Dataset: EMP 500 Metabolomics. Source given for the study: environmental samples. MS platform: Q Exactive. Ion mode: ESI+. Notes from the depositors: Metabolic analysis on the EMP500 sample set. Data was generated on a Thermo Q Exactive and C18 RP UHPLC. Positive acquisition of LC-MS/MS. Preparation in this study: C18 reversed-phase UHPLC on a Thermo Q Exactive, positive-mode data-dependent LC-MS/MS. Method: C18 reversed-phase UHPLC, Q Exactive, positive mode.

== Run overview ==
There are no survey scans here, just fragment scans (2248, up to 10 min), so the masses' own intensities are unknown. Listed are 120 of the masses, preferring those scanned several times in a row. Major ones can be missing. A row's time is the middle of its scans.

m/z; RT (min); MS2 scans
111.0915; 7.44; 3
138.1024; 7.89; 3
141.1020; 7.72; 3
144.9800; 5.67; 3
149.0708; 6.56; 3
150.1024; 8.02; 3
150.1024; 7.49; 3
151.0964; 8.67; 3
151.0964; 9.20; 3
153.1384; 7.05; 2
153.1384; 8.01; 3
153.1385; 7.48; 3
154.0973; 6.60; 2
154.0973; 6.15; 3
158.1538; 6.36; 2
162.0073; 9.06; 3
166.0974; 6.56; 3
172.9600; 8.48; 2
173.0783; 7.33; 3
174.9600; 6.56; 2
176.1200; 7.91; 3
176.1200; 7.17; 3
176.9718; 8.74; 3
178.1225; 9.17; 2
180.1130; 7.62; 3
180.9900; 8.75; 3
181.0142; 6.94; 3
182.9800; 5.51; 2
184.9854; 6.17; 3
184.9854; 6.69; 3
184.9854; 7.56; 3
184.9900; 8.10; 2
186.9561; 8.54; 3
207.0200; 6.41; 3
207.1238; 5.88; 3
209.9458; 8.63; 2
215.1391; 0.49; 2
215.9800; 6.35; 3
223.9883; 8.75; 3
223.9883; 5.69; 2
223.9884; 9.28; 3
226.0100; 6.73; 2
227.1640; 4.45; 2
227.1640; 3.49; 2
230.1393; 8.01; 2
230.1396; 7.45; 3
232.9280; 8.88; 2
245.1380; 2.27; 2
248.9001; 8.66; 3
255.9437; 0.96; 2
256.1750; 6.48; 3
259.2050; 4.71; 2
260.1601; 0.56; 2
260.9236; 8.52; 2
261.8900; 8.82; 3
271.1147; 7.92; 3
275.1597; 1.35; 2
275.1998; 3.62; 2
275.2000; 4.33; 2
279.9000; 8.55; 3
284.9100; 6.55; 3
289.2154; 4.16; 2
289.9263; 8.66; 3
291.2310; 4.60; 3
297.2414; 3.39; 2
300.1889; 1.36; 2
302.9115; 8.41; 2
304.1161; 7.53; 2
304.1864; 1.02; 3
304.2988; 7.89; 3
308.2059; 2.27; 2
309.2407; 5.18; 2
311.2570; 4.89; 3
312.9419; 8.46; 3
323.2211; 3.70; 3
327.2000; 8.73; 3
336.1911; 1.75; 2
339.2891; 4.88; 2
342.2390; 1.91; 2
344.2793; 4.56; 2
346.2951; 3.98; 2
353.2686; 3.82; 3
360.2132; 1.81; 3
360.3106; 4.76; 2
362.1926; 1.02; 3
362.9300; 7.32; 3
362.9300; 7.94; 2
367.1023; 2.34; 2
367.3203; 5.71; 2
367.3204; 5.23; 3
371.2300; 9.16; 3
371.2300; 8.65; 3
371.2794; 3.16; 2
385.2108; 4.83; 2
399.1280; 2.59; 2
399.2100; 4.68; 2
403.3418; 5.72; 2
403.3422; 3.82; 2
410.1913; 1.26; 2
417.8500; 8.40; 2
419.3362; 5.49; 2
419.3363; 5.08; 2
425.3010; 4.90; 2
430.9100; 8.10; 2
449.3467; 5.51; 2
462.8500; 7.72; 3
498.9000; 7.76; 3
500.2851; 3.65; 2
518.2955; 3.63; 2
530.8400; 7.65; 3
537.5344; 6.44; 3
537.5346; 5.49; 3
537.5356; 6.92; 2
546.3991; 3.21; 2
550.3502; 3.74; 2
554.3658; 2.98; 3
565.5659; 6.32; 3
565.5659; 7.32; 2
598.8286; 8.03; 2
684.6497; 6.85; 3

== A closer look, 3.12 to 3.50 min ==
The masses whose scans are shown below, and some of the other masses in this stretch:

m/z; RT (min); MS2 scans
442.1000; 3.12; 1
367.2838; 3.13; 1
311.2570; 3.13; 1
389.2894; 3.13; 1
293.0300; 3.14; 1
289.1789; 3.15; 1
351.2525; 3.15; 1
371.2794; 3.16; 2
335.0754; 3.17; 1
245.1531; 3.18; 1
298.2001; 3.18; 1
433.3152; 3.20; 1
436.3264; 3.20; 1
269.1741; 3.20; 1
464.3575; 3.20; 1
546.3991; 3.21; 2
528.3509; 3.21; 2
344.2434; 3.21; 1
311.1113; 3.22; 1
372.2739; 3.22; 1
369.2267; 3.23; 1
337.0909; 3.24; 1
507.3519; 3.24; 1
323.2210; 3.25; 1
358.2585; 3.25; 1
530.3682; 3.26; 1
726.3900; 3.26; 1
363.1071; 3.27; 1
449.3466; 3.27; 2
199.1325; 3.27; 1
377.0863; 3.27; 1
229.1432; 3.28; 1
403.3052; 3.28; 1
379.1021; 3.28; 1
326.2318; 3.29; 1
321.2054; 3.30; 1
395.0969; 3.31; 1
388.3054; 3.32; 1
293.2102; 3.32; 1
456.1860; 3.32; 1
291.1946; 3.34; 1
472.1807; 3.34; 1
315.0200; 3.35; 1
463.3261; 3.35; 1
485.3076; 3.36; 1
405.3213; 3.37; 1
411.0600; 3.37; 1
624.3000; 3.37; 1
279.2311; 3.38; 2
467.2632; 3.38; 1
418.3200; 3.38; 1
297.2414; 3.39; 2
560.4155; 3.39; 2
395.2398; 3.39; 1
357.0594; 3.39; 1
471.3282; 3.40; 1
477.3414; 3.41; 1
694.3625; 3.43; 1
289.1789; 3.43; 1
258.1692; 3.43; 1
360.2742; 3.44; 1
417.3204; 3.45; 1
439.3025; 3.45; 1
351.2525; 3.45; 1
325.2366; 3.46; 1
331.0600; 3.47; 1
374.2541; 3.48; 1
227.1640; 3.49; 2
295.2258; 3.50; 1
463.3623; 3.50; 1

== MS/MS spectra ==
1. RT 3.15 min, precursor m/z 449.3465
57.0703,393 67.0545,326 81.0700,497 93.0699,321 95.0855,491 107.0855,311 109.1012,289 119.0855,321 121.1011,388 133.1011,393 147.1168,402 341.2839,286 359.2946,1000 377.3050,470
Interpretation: Composition C24H49O7+; not identified further. Another ion of the same compound would help confirm this.
Annotated peaks:
  377.3050 C24H41O3+
  359.2946 C24H39O2+
  147.1168 C11H15+
  133.1011 C10H13+
  121.1011 C9H13+
  119.0855 C9H11+
  109.1012 C8H13+
  107.0855 C8H11+
  95.0855 C7H11+
  93.0699 C7H9+
  81.0700 C6H9+
  67.0545 C5H7+
  57.0703 C4H9+

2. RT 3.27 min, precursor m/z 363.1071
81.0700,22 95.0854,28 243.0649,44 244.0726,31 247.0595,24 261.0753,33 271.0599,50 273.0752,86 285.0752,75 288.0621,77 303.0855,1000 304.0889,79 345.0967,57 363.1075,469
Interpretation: Ion C18H19O8+, likely [M+H]+ of C18H18O8; structure open.
Annotated peaks:
  363.1075 C18H19O8+ (precursor)
  345.0967 C18H17O7+ loss of H2O
  303.0855 C16H15O6+ loss of C2H4O2
  285.0752 C16H13O5+ loss of C2H6O3
  273.0752 C15H13O5+ loss of C3H6O3
  271.0599 C15H11O5+ loss of C3H8O3
  243.0649 C14H11O4+ loss of C4H8O4

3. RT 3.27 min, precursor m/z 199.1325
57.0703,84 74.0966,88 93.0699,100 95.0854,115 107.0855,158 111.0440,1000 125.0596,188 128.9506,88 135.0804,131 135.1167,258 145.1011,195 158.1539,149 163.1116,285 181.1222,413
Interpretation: Composition C11H19O3+; not identified further.
Annotated peaks:
  181.1222 C11H17O2+ loss of H2O
  163.1116 C11H15O+ loss of 2 H2O
  145.1011 C11H13+ loss of 3 H2O
  135.1167 C10H15+ loss of CH2O2 + H2O
  135.0804 C9H11O+
  125.0596 C7H9O2+ loss of C4H10O
  111.0440 C6H7O2+ loss of C5H12O
  107.0855 C8H11+ loss of C3H8O3
  95.0854 C7H11+ loss of C4H8O3
  93.0699 C7H9+ loss of C4H10O3
  57.0703 C4H9+ loss of C7H10O3

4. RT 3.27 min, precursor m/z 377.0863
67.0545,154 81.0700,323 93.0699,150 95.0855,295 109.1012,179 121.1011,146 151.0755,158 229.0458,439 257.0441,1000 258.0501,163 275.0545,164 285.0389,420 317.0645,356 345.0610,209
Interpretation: Ion C18H17O9+, likely [M+H]+ of C18H16O9; structure open.
Annotated peaks:
  345.0610 C17H13O8+ loss of CH4O
  317.0645 C16H13O7+ loss of C2H4O2
  285.0389 C15H9O6+ loss of C3H8O3
  275.0545 C14H11O6+ loss of C4H6O3
  257.0441 C14H9O5+ loss of C4H8O4
  151.0755 C9H11O2+
  95.0855 C7H11+
  93.0699 C7H9+
  81.0700 C6H9+
  67.0545 C5H7+

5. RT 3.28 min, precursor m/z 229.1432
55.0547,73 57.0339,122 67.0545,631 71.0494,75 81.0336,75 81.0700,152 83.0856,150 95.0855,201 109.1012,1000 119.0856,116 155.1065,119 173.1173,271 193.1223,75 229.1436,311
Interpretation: Composition C12H21O4+; not identified further.
Annotated peaks:
  229.1436 C12H21O4+ (precursor)
  193.1223 C12H17O2+ loss of 2 H2O
  173.1173 C9H17O3+ loss of C3H4O
  155.1065 C9H15O2+ loss of C3H6O2
  119.0856 C9H11+
  109.1012 C8H13+ loss of C4H8O4
  95.0855 C7H11+ loss of C5H10O4
  83.0856 C6H11+ loss of C6H10O4
  81.0700 C6H9+ loss of C6H12O4
  81.0336 C5H5O+ loss of C7H16O3
  71.0494 C4H7O+ loss of C8H14O3
  67.0545 C5H7+ loss of C7H14O4
  57.0339 C3H5O+ loss of C9H16O3
  55.0547 C4H7+ loss of C8H14O4

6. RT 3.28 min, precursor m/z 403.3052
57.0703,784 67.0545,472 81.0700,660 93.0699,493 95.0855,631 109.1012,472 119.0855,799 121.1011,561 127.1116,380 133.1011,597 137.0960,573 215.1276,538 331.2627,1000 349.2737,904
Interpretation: A weak lead: FA 22:1;O4, C22H42O6, [M+H]+.
Annotated peaks:
  349.2737 C22H37O3+ loss of 3 H2O
  331.2627 C22H35O2+
  215.1276 C11H19O4+ loss of C11H24O2
  137.0960 C9H13O+
  133.1011 C10H13+
  127.1116 C8H15O+
  121.1011 C9H13+
  119.0855 C9H11+
  109.1012 C8H13+
  95.0855 C7H11+
  93.0699 C7H9+
  81.0700 C6H9+
  67.0545 C5H7+
  57.0703 C4H9+

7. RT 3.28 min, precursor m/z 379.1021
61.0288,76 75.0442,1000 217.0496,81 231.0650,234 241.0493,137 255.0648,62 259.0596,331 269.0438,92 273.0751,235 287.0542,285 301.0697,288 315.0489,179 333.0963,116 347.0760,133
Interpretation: Composition C18H19O9+; not identified further.
Annotated peaks:
  347.0760 C17H15O8+ loss of CH4O
  333.0963 C17H17O7+ loss of CH2O2
  315.0489 C16H11O7+
  301.0697 C16H13O6+ loss of C2H6O3
  287.0542 C15H11O6+ loss of C3H8O3
  273.0751 C15H13O5+ loss of C3H6O4
  269.0438 C15H9O5+
  259.0596 C14H11O5+ loss of C4H8O4
  255.0648 C15H11O4+ loss of C3H8O5
  241.0493 C14H9O4+ loss of C4H10O5
  231.0650 C13H11O4+ loss of C5H8O5
  217.0496 C12H9O4+ loss of C6H10O5
  75.0442 C3H7O2+
  61.0288 C2H5O2+

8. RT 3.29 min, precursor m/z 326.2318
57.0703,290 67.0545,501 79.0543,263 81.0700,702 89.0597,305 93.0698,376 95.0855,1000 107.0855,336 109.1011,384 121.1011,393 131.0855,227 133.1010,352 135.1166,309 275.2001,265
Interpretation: Composition C18H32NO4+; not identified further.
Annotated peaks:
  135.1166 C10H15+ loss of C8H17NO4
  133.1010 C10H13+ loss of C8H19NO4
  131.0855 C10H11+
  121.1011 C9H13+
  109.1011 C8H13+
  107.0855 C8H11+
  95.0855 C7H11+
  93.0698 C7H9+
  81.0700 C6H9+
  79.0543 C6H7+
  67.0545 C5H7+
  57.0703 C4H9+

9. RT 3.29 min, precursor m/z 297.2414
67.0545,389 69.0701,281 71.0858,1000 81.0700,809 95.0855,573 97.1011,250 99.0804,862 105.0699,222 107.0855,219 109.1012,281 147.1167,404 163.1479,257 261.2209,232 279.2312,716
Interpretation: Composition C18H33O3+; not identified further.
Annotated peaks:
  279.2312 C18H31O2+ loss of H2O
  261.2209 C18H29O+ loss of 2 H2O
  163.1479 C12H19+ loss of C6H14O3
  147.1167 C11H15+
  109.1012 C8H13+ loss of C10H20O3
  107.0855 C8H11+ loss of C10H22O3
  105.0699 C8H9+
  99.0804 C6H11O+ loss of C12H22O2
  97.1011 C7H13+
  95.0855 C7H11+
  81.0700 C6H9+
  71.0858 C5H11+
  69.0701 C5H9+
  67.0545 C5H7+

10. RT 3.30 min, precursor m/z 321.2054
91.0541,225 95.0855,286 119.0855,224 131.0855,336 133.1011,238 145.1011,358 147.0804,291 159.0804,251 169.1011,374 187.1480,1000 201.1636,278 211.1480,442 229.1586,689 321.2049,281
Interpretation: Ion C19H29O4+, likely [M+H]+ of C19H28O4; structure open.
Annotated peaks:
  321.2049 C19H29O4+ (precursor)
  229.1586 C16H21O+ loss of C3H8O3
  211.1480 C16H19+
  201.1636 C15H21+ loss of C4H8O4
  187.1480 C14H19+ loss of C5H10O4
  169.1011 C13H13+
  159.0804 C11H11O+ loss of C8H18O3
  147.0804 C10H11O+ loss of C9H18O3
  145.1011 C11H13+ loss of C8H16O4
  133.1011 C10H13+ loss of C9H16O4
  131.0855 C10H11+ loss of C9H18O4
  119.0855 C9H11+
  95.0855 C7H11+
  91.0541 C7H7+

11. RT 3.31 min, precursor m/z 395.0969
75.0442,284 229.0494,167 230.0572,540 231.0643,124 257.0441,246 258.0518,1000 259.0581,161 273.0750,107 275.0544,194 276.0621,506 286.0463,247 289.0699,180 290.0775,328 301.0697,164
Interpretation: Composition C18H19O10+; not identified further.
Annotated peaks:
  301.0697 C16H13O6+ loss of C2H6O4
  290.0775 C15H14O6+•
  289.0699 C15H13O6+ loss of C3H6O4
  286.0463 C15H10O6+•
  276.0621 C14H12O6+•
  275.0544 C14H11O6+ loss of C4H8O4
  273.0750 C15H13O5+ loss of C3H6O5
  258.0518 C14H10O5+•
  257.0441 C14H9O5+ loss of C4H10O5
  231.0643 C13H11O4+ loss of C5H8O6
  230.0572 C13H10O4+•
  229.0494 C13H9O4+ loss of C5H10O6
  75.0442 C3H7O2+

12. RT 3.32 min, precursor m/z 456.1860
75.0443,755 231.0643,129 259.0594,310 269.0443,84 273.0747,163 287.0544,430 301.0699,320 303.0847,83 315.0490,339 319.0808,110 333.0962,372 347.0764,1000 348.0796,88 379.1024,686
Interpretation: Small ions: 75.0443 C3H7O2+. No confident formula. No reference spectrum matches.

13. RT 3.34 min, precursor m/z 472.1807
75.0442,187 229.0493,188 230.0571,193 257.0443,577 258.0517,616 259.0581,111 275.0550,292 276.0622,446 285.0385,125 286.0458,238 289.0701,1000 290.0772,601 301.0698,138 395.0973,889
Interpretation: Small ions: 75.0442 C3H7O2+. No confident formula. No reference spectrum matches.

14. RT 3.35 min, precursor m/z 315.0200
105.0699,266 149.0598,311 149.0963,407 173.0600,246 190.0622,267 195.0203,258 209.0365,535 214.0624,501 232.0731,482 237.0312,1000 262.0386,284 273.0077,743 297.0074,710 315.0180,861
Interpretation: Ion formula probably C14H13Cl2O4+.
Annotated peaks:
  315.0180 C14H13Cl2O4+ (precursor)
  297.0074 C14H11Cl2O3+ loss of H2O
  273.0077 C12H11Cl2O3+ loss of C2H2O
  262.0386 C14H11ClO3+•
  237.0312 C12H10ClO3+ loss of C2H3ClO
  232.0731 C13H12O4+•
  214.0624 C13H10O3+•
  209.0365 C11H10ClO2+ loss of C3H3ClO2
  195.0203 C10H8ClO2+ loss of C4H5ClO2
  190.0622 C11H10O3+•
  173.0600 C11H9O2+ loss of C3H4Cl2O2
  149.0963 C10H13O+ loss of C4Cl2O3
  149.0598 C9H9O2+ loss of C5H4Cl2O2
  105.0699 C8H9+

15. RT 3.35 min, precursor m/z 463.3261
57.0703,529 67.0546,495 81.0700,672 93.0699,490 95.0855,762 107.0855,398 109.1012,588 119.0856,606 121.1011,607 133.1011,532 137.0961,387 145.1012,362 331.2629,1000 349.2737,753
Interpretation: Ranked ion formulas (unconfirmed): C24H47O8+, score 0.80. If right, neutral C24H46O8, [M+H]+. Assuming C24H47O8+: assigned product ions: 349.2737 C22H37O3+, 331.2629 C22H35O2+, 145.1012 C11H13+, 137.0961 C9H13O+, 133.1011 C10H13+, 121.1011 C9H13+, 119.0856 C9H11+, 109.1012 C8H13+, 107.0855 C8H11+, 95.0855 C7H11+, 93.0699 C7H9+, 81.0700 C6H9+, 67.0546 C5H7+, 57.0703 C4H9+. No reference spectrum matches.

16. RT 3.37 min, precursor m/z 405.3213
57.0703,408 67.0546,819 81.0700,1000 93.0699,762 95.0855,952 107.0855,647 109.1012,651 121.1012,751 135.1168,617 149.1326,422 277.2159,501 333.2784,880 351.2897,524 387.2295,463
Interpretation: Ion C22H45O6+, likely [M+H]+ of C22H44O6; structure open. Likely class: Fatty Acyls.
Annotated peaks:
  351.2897 C22H39O3+ loss of 3 H2O
  333.2784 C22H37O2+
  149.1326 C11H17+
  135.1168 C10H15+
  121.1012 C9H13+
  109.1012 C8H13+
  107.0855 C8H11+
  95.0855 C7H11+
  93.0699 C7H9+
  81.0700 C6H9+
  67.0546 C5H7+
  57.0703 C4H9+
Possible structures for C22H44O6 [M+H]+ (probability):
  3,5,10,14,15-pentahydroxy-12,16-dimethylicosan-2-one, CCCCC(C)C(O)C(O)CC(C)CC(O)CCCCC(O)CC(O)C(C)=O: 11%
  9,10,12,13-tetrahydroxydocosanoic acid, CCCCCCCCCC(O)C(O)CC(O)C(O)CCCCCCCC(=O)O: 6%
  CCCCCCCC(O)C(O)CCC(O)C(O)CCCCCCCCC(=O)O (in silico): 5%
  other: 78%

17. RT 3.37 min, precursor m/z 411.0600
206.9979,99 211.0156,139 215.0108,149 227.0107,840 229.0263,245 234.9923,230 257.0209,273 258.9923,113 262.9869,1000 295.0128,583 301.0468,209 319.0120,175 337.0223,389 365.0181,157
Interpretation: Reads as metal adduct ion.

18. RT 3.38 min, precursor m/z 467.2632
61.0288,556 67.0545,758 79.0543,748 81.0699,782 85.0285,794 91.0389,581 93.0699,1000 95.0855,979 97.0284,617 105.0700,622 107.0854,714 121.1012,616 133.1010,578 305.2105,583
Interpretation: Ion formula probably C25H39O8+.
Annotated peaks:
  305.2105 C19H29O3+ loss of C6H10O5
  133.1010 C10H13+
  121.1012 C9H13+
  107.0854 C8H11+
  105.0700 C8H9+
  97.0284 C5H5O2+
  95.0855 C7H11+
  93.0699 C7H9+
  91.0389 C3H7O3+
  85.0285 C4H5O2+
  81.0699 C6H9+
  79.0543 C6H7+
  67.0545 C5H7+
  61.0288 C2H5O2+

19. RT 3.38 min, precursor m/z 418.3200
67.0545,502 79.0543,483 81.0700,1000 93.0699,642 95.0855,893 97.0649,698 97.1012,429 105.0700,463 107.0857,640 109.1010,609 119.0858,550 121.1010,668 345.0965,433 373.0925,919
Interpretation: Small ions: 121.1010 C9H13+, 119.0858 C9H11+, 109.1010 C8H13+, 107.0857 C8H11+, 105.0700 C8H9+, 97.1012 C7H13+, 97.0649 C6H9O+, 95.0855 C7H11+, 93.0699 C7H9+, 81.0700 C6H9+, 79.0543 C6H7+, 67.0545 C5H7+. No confident formula. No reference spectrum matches.

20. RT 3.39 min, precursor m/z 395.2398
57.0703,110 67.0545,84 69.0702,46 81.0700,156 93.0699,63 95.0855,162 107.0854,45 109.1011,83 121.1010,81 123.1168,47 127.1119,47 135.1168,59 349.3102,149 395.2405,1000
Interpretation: Ion C20H36NaO6+, likely [M+Na]+ of C20H36O6; structure open.
Annotated peaks:
  395.2405 C20H36NaO6+ (precursor)
  135.1168 C10H15+
  127.1119 C8H15O+
  123.1168 C9H15+
  121.1010 C9H13+
  109.1011 C8H13+
  107.0854 C8H11+
  95.0855 C7H11+
  93.0699 C7H9+
  81.0700 C6H9+
  69.0702 C5H9+
  67.0545 C5H7+
  57.0703 C4H9+

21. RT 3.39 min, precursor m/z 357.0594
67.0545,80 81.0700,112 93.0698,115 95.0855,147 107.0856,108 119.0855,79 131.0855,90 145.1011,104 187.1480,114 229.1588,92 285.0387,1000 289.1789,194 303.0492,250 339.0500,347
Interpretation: Ion formula probably C18H13O8+.
Annotated peaks:
  339.0500 C18H11O7+ loss of H2O
  303.0492 C15H11O7+ loss of C3H2O
  285.0387 C15H9O6+ loss of C3H4O2

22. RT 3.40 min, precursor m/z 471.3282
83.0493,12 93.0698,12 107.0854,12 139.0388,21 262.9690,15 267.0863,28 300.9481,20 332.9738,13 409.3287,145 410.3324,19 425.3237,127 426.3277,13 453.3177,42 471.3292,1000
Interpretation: Ion formula probably C24H48NaO7+.
Annotated peaks:
  471.3292 C24H48NaO7+ (precursor)
  453.3177 C24H46NaO6+ loss of H2O
  425.3237 C23H46NaO5+ loss of CH2O2
  409.3287 C23H46NaO4+ loss of CH2O3
  139.0388 C7H7O3+
  107.0854 C8H11+
  93.0698 C7H9+
  83.0493 C5H7O+

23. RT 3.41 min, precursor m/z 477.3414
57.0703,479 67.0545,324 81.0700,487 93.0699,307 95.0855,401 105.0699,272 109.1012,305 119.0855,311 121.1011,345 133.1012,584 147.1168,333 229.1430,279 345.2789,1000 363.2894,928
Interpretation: Ion C25H49O8+, likely [M+H]+ of C25H48O8; structure open.
Annotated peaks:
  363.2894 C23H39O3+
  345.2789 C23H37O2+
  229.1430 C12H21O4+
  147.1168 C11H15+
  133.1012 C10H13+
  121.1011 C9H13+
  119.0855 C9H11+
  109.1012 C8H13+
  105.0699 C8H9+
  95.0855 C7H11+
  93.0699 C7H9+
  81.0700 C6H9+
  67.0545 C5H7+
  57.0703 C4H9+
Possible structures for C25H48O8 [M+H]+ (probability):
  Tetrasclerol A, CCCCCCCCC(O)C(O)CCC(O)C(O)CCCC(CCCCC(=O)O)OC(C)=O: 38%
  CCCCCCCC(O)C(O)CCC(O)C(O)CCCCC(CCCCC(=O)O)OC(C)=O (in silico): 3%
  other: 59%

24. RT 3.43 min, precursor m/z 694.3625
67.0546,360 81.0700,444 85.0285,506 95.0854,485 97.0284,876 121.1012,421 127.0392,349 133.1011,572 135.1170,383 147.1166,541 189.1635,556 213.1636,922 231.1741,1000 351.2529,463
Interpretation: Ion formula probably C32H56NO15+.
Annotated peaks:
  351.2529 C21H35O4+
  231.1741 C16H23O+
  213.1636 C16H21+
  189.1635 C14H21+
  147.1166 C11H15+
  135.1170 C10H15+
  133.1011 C10H13+
  127.0392 C6H7O3+
  121.1012 C9H13+
  97.0284 C5H5O2+
  95.0854 C7H11+
  85.0285 C4H5O2+
  81.0700 C6H9+
  67.0546 C5H7+

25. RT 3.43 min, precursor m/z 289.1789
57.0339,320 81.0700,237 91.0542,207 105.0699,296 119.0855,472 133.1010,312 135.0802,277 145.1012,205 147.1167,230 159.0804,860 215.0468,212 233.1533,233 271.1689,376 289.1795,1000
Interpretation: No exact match. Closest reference: FA 18:4;O ([M+H-H2O]+ 275.2006), shifted by +13.9793 (+O -H2). Ion formula C18H25O3+. The link is tentative.
Annotated peaks:
  289.1795 C18H25O3+ (precursor)
  271.1689 C18H23O2+ loss of H2O
  233.1533 C15H21O2+ loss of C3H4O
  159.0804 C11H11O+ loss of C7H14O2
  147.1167 C11H15+ loss of C7H10O3
  145.1012 C11H13+ loss of C7H12O3
  135.0802 C9H11O+ loss of C9H14O2
  133.1010 C10H13+ loss of C8H12O3
  119.0855 C9H11+ loss of C9H14O3
  105.0699 C8H9+ loss of C10H16O3
  91.0542 C7H7+ loss of C11H18O3
  81.0700 C6H9+
  57.0339 C3H5O+

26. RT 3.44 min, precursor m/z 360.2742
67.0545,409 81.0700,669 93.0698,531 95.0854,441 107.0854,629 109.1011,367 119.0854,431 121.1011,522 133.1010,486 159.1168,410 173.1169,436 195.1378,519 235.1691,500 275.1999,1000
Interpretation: Ion C19H38NO5+, likely [M+NH4]+ of C19H34O5; structure open.
Annotated peaks:
  275.1999 C18H27O2+
  195.1378 C12H19O2+
  173.1169 C9H17O3+ loss of C10H21NO2
  159.1168 C12H15+
  133.1010 C10H13+
  121.1011 C9H13+
  119.0854 C9H11+
  109.1011 C8H13+
  107.0854 C8H11+
  95.0854 C7H11+
  93.0698 C7H9+
  81.0700 C6H9+
  67.0545 C5H7+

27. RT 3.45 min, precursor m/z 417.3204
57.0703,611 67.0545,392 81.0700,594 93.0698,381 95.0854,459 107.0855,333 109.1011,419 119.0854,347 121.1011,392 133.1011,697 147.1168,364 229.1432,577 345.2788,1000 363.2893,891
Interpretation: Ion formula probably C23H45O6+.
Annotated peaks:
  363.2893 C23H39O3+ loss of 3 H2O
  345.2788 C23H37O2+
  229.1432 C12H21O4+ loss of C11H24O2
  147.1168 C11H15+
  133.1011 C10H13+
  121.1011 C9H13+
  119.0854 C9H11+
  109.1011 C8H13+
  107.0855 C8H11+
  95.0854 C7H11+
  93.0698 C7H9+
  81.0700 C6H9+
  67.0545 C5H7+
  57.0703 C4H9+

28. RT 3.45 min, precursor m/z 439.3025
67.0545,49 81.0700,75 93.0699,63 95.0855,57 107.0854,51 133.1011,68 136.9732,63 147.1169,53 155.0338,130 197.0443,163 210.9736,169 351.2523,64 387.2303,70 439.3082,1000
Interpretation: Small ions: 147.1169 C11H15+, 133.1011 C10H13+, 107.0854 C8H11+, 95.0855 C7H11+, 93.0699 C7H9+, 81.0700 C6H9+, 67.0545 C5H7+. No confident formula. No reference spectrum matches.

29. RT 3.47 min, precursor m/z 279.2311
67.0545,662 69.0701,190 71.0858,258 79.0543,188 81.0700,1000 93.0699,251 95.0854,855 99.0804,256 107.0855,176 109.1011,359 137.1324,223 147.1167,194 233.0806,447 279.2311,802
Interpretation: Composition C18H31O2+; not identified further. Likely class: Fatty Acyls.
Annotated peaks:
  279.2311 C18H31O2+ (precursor)
  147.1167 C11H15+ loss of C7H16O2
  137.1324 C10H17+ loss of C8H14O2
  109.1011 C8H13+ loss of C10H18O2
  107.0855 C8H11+ loss of C10H20O2
  99.0804 C6H11O+ loss of C12H20O
  95.0854 C7H11+ loss of C11H20O2
  93.0699 C7H9+ loss of C11H22O2
  81.0700 C6H9+ loss of C12H22O2
  79.0543 C6H7+
  71.0858 C5H11+
  69.0701 C5H9+
  67.0545 C5H7+

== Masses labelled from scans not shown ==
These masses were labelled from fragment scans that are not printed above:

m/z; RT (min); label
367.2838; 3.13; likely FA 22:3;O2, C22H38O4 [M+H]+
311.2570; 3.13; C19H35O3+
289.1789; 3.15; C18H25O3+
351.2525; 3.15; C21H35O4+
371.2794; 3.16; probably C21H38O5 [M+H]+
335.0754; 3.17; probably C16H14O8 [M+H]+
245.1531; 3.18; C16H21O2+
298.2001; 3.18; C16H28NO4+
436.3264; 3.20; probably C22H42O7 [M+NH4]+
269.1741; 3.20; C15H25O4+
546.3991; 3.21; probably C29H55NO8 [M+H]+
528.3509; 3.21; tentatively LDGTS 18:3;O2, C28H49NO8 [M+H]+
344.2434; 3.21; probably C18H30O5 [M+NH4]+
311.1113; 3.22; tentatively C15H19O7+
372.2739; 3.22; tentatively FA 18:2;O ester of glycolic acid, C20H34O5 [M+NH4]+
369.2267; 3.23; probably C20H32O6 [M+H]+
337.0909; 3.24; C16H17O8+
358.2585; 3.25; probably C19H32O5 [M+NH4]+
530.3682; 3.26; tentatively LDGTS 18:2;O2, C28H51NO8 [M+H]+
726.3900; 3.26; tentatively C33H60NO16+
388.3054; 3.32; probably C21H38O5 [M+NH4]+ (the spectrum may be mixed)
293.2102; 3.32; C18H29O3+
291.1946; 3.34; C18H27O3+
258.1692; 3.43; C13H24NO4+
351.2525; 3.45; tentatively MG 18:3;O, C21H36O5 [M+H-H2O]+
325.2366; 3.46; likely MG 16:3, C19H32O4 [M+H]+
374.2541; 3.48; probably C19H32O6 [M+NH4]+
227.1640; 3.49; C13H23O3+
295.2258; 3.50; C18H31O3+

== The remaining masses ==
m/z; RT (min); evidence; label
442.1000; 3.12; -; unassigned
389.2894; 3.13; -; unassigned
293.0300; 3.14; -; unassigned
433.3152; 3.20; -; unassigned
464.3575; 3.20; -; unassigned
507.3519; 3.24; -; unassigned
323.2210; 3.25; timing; probably [M+H-H2O]+ of the molecule that gives 358.2585 (C19H32O5)
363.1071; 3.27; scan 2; probably C18H18O8 [M+H]+
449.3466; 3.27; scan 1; probably C24H49O7+
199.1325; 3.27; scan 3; C11H19O3+
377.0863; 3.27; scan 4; probably C18H16O9 [M+H]+
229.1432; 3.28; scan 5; C12H21O4+
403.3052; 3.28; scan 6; tentatively FA 22:1;O4, C22H42O6 [M+H]+
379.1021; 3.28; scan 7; C18H19O9+
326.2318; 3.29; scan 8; C18H32NO4+
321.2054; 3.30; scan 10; probably C19H28O4 [M+H]+
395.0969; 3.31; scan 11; C18H19O10+
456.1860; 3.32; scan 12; unassigned
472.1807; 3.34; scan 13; unassigned
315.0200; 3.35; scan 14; tentatively C14H13Cl2O4+
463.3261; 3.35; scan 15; unassigned
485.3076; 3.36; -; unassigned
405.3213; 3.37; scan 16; probably C22H44O6 [M+H]+
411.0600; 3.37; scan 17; probably a metal adduct ion
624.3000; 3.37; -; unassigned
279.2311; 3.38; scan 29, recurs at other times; C18H31O2+ (perhaps background, or a peak's tail)
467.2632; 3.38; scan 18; tentatively C25H39O8+
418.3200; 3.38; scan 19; unassigned
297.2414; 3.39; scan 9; C18H33O3+
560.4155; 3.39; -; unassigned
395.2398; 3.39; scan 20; probably C20H36O6 [M+Na]+
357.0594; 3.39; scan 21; tentatively C18H13O8+
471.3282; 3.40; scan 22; tentatively C24H48NaO7+
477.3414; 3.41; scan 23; probably C25H48O8 [M+H]+
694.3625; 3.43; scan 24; tentatively C32H56NO15+
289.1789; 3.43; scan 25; C18H25O3+
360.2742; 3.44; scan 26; probably C19H34O5 [M+NH4]+
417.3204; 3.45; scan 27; tentatively C23H45O6+
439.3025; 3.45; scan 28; unassigned
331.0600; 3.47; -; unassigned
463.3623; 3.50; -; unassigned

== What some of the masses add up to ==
- At 3.25 min, 2 masses probably come from one molecule, C19H32O5: 358.2585 [M+NH4]+ and 323.2210 [M+H-H2O]+.